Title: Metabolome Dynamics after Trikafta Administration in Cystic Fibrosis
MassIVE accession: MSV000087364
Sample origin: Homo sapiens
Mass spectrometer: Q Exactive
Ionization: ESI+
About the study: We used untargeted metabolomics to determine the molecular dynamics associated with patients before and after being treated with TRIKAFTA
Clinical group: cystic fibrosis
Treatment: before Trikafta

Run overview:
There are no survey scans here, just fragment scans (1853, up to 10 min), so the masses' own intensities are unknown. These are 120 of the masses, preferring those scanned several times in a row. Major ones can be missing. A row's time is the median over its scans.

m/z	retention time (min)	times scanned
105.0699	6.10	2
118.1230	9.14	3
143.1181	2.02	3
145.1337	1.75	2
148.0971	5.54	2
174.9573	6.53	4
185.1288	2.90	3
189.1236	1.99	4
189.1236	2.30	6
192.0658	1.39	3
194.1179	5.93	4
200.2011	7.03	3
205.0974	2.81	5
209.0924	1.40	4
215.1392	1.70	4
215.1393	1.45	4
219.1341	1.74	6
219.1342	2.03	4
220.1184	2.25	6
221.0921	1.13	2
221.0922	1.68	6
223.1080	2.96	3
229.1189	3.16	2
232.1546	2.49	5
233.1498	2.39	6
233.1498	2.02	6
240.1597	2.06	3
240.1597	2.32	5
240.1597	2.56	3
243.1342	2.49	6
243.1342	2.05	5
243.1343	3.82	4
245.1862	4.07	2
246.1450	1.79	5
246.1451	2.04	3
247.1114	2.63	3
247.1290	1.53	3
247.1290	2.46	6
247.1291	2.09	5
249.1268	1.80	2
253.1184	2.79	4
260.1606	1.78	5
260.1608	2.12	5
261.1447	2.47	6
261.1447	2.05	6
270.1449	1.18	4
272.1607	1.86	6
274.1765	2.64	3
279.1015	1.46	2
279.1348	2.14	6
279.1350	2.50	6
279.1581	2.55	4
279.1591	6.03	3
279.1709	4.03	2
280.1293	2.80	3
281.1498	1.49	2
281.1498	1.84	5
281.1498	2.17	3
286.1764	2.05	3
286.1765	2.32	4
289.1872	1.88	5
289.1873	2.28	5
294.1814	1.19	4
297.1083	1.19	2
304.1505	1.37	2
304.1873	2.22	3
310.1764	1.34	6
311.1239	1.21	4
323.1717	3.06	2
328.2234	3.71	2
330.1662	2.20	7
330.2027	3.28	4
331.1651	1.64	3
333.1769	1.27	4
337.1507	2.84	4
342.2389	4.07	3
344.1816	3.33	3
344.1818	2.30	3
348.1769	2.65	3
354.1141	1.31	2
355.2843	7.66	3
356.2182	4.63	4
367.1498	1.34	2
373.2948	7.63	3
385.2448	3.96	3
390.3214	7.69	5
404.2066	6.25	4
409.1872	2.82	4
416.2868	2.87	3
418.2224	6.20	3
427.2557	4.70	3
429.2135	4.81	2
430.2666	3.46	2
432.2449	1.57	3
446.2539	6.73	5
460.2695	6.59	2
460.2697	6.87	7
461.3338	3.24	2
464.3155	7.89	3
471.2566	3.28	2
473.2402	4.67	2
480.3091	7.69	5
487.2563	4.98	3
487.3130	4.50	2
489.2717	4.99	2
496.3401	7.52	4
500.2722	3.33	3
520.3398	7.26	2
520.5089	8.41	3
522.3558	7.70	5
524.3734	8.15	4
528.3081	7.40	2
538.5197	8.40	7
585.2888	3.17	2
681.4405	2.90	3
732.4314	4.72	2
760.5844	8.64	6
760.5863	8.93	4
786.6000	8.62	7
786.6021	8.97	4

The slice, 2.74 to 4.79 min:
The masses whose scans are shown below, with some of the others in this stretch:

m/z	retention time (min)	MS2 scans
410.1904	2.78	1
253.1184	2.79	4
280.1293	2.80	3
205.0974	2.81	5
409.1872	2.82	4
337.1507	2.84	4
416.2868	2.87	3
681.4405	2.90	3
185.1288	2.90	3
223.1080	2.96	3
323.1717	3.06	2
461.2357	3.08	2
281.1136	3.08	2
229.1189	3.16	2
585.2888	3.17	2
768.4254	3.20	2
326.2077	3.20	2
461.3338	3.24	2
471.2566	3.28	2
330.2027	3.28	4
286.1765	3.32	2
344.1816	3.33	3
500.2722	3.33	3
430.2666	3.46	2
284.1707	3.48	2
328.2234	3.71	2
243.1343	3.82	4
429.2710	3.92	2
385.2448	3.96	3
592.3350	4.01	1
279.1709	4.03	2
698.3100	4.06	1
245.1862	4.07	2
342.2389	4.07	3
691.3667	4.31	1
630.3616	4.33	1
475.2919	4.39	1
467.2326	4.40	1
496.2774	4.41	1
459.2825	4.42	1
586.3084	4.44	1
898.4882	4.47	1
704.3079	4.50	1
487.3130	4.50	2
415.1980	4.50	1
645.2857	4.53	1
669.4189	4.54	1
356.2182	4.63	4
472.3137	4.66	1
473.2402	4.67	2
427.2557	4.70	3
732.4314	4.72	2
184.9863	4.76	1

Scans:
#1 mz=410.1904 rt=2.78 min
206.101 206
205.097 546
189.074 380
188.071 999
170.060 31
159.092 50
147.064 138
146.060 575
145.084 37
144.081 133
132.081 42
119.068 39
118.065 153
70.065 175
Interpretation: Composition C22H25N4O4+; not identified further. The selected precursor is its M+1 isotope peak.

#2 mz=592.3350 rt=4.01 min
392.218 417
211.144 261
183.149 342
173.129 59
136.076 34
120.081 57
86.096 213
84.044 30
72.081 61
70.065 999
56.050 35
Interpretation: Candidate ion formulas, none certain: C29H46N5O8+, score 0.18. By mass alone: 173.129 C8H17N2O2+, 120.081 C8H10N+, 86.096 C5H12N+, 72.081 C4H10N+, 70.065 C4H8N+. Possible markers: 86.096 (leucine or isoleucine immonium), 70.065 (proline immonium).

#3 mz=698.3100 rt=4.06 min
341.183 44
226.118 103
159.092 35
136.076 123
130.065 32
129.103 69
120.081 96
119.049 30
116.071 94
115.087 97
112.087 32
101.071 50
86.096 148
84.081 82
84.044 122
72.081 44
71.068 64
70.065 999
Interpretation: Candidate ion formulas, none certain: C27H48N5O16+, score 0.12. By mass alone: 136.076 C8H10NO+, 115.087 C5H11N2O+, 86.096 C5H12N+, 84.044 C4H6NO+, 70.065 C4H8N+. Possible markers: 70.065 (proline immonium).

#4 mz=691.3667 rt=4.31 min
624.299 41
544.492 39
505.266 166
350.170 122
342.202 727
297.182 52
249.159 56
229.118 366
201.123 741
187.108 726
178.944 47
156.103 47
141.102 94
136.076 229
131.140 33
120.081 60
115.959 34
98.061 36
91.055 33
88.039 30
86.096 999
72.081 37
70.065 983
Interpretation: Assigned product ions: 86.096 C5H12N+, 70.065 C4H8N+. Ion C33H51N6O10+, likely [M+H]+ of C33H50N6O10; structure open. Class: Polypeptides.

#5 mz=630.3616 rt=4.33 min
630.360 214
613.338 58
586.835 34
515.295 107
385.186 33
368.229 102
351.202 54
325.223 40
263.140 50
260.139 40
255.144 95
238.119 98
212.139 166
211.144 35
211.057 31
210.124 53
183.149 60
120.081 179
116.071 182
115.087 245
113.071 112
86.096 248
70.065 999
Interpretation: Fragment formulas: 86.096 C5H12N+, 70.065 C4H8N+. Ion C31H48N7O7+, likely [M+H]+ of C31H47N7O7; structure open. Class: Polypeptides.

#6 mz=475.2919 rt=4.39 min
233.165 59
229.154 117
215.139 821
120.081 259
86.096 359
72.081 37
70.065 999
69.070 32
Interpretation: Peaks explained: 215.139 C10H19N2O3+, 120.081 C8H10N+, 86.096 C5H12N+, 70.065 C4H8N+. Composition C25H39N4O5+; not identified further. Class: Polypeptides.

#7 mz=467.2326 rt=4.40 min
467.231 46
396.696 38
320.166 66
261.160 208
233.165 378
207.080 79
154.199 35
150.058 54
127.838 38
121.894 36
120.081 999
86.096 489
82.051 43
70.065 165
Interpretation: Ion C22H35N4O5S+, likely [M+H]+ of C22H34N4O5S; structure open. Class: Polypeptides.

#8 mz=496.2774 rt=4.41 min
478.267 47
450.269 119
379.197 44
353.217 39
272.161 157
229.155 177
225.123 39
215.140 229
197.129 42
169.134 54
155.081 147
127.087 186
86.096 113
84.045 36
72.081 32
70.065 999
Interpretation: Peaks explained: 215.140 C10H19N2O3+, 70.065 C4H8N+. Ion C23H38N5O7+, likely [M+H]+ of C23H37N5O7; structure open. Class: Polypeptides.

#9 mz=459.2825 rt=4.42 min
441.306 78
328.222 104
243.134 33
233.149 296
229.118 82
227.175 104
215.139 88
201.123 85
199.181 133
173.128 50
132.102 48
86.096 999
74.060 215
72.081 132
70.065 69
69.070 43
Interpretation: Fragments: 233.149 C10H21N2O4+, 199.181 C11H23N2O+, 86.096 C5H12N+, 74.060 C3H8NO+. Ion C21H39N4O7+, likely [M+H]+ of C21H38N4O7; structure open. Class: Carboxylic acids and derivatives.

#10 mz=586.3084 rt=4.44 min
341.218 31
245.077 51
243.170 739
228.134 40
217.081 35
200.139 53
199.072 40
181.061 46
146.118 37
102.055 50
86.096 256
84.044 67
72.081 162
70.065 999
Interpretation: Peaks explained: 243.170 C12H23N2O3+, 200.139 C9H18N3O2+, 86.096 C5H12N+, 84.044 C4H6NO+, 72.081 C4H10N+, 70.065 C4H8N+. Ion C26H44N5O10+, likely [M+H]+ of C26H43N5O10; structure open. Class: Polypeptides.

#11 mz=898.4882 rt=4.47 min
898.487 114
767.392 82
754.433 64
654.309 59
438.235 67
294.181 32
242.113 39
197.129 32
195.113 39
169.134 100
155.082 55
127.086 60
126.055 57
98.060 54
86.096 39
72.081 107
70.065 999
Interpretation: Assigned ions: 169.134 C9H17N2O+, 72.081 C4H10N+, 70.065 C4H8N+. Ion C40H68N9O14+, likely [M+H]+ of C40H67N9O14; structure open. Class: Polypeptides.

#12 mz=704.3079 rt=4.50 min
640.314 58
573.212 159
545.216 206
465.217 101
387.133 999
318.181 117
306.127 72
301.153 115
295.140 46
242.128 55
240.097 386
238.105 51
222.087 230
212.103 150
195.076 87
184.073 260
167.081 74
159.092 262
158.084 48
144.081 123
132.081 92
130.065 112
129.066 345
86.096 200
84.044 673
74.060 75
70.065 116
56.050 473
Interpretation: Ion C32H46N7O9S+, likely [M+H]+ of C32H45N7O9S; structure open.

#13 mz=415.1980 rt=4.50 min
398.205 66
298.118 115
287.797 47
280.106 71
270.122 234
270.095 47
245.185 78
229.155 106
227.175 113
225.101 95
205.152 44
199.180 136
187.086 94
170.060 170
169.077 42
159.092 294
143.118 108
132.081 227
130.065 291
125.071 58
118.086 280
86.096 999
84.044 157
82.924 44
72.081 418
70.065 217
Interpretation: Fragment formulas: 159.092 C10H11N2+, 130.065 C9H8N+, 86.096 C5H12N+, 72.081 C4H10N+. Ion C21H27N4O5+, likely [M+H]+ of C21H26N4O5; structure open. Class: Carboxylic acids and derivatives.
Possible structures for C21H26N4O5 [M+H]+ (probability): CC(C)C(NC(=O)C(Cc1c[nH]c2ccccc12)NC(=O)C1CCC(=O)N1)C(=O)O (in silico): 0.17; something else: 0.83

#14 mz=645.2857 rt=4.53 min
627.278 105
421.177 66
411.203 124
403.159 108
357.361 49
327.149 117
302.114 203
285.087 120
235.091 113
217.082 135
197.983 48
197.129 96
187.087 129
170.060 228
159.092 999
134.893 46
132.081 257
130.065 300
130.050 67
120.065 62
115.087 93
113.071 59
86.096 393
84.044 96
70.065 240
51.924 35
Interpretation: Peaks explained: 159.092 C10H11N2+, 132.081 C9H10N+, 130.065 C9H8N+, 86.096 C5H12N+. Ion C30H41N6O10+, likely [M+H]+ of C30H40N6O10; structure open. Class: Polypeptides.
Possible structures for C30H40N6O10 [M+H]+ (probability): CCC(C)C(NC(=O)C1CCC(=O)N1)C(=O)NC(Cc1c[nH]c2ccccc12)C(=O)NC(CC(=O)O)C(=O)NC(C(=O)O)C(C)O (in silico): 0.07; CC(C)CC(NC(=O)C1CCC(=O)N1)C(=O)NC(Cc1c[nH]c2ccccc12)C(=O)NC(CC(=O)O)C(=O)NC(C(=O)O)C(C)O (in silico): 0.03; something else: 0.90

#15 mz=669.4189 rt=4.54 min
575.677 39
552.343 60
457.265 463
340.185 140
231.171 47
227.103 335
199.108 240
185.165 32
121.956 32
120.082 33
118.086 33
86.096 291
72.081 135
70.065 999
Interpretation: Assigned product ions: 457.265 C21H37N4O7+, 86.096 C5H12N+, 70.065 C4H8N+. Ion C32H57N6O9+, likely [M+H]+ of C32H56N6O9; structure open. Class: Polypeptides.

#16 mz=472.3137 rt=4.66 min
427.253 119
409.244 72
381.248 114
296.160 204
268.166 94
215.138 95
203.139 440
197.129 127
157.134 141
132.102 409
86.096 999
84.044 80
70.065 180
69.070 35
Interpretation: Ion C22H42N5O6+, likely [M+H]+ of C22H41N5O6; structure open. This scan alone may not settle the call.

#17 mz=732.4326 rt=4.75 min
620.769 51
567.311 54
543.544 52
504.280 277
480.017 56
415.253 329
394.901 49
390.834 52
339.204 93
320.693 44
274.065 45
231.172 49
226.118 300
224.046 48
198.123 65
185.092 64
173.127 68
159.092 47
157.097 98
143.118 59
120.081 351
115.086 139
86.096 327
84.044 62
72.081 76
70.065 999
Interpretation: Ion C36H58N7O9+, likely [M+H]+ of C36H57N7O9; structure open. This scan alone may not settle the call.

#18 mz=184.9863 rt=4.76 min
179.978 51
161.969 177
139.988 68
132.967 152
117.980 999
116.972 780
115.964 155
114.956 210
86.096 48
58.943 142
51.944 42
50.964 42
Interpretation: Likely inorganic or metal-containing ion.

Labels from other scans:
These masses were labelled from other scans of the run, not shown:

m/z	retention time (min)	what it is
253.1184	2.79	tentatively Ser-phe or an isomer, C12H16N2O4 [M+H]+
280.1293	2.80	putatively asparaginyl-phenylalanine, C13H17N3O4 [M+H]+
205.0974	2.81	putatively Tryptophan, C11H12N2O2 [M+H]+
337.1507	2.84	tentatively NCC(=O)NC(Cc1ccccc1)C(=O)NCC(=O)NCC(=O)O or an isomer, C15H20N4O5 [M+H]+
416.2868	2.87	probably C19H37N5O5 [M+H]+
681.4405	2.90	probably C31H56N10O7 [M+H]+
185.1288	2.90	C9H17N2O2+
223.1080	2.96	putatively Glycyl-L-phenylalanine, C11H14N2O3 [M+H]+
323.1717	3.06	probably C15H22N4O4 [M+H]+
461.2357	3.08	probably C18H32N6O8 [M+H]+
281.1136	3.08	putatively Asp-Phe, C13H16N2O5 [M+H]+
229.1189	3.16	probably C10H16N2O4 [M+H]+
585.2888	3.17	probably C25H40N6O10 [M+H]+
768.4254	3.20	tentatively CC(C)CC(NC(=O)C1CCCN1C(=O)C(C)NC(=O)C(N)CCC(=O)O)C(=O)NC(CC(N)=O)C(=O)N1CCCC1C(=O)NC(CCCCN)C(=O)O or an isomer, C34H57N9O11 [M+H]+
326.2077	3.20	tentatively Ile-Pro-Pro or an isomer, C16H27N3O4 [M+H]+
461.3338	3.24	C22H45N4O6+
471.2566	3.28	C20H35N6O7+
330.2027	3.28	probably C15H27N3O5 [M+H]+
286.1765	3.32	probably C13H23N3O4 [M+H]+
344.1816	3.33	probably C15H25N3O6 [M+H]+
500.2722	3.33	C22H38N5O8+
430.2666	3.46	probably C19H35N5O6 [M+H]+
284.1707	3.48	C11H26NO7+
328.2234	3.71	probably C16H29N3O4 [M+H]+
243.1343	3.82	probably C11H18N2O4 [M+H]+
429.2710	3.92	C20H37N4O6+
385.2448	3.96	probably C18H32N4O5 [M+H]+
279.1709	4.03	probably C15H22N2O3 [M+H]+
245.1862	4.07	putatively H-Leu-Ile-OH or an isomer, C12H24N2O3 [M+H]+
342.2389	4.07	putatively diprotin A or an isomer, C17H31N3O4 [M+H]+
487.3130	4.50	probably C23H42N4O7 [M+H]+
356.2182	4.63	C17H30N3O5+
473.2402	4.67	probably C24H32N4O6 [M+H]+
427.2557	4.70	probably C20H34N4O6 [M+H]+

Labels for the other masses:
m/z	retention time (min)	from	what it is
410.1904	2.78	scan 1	perhaps an isotope peak of C22H25N4O4+
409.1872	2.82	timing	probably [2M+H]+ of the molecule that gives 205.0974 (putatively Tryptophan)
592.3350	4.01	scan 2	unlabelled
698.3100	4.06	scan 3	unlabelled
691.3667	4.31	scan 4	probably C33H50N6O10 [M+H]+
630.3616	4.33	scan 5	probably C31H47N7O7 [M+H]+
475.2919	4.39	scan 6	C25H39N4O5+
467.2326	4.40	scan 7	probably C22H34N4O5S [M+H]+
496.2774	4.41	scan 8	probably C23H37N5O7 [M+H]+
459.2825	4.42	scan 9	probably C21H38N4O7 [M+H]+
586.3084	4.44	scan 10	probably C26H43N5O10 [M+H]+
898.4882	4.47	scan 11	probably C40H67N9O14 [M+H]+
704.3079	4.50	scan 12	probably C32H45N7O9S [M+H]+
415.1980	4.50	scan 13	probably C21H26N4O5 [M+H]+
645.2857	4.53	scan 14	probably C30H40N6O10 [M+H]+
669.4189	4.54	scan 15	probably C32H56N6O9 [M+H]+
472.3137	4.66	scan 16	probably C22H41N5O6 [M+H]+
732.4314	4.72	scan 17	probably C36H57N7O9 [M+H]+
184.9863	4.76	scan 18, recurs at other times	probably an inorganic or metal-containing ion (perhaps background, or a peak's tail)

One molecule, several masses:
- At 2.81 min, 2 masses probably come from one molecule, putatively Tryptophan (C11H12N2O2): 205.0974 [M+H]+ and 409.1872 [2M+H]+.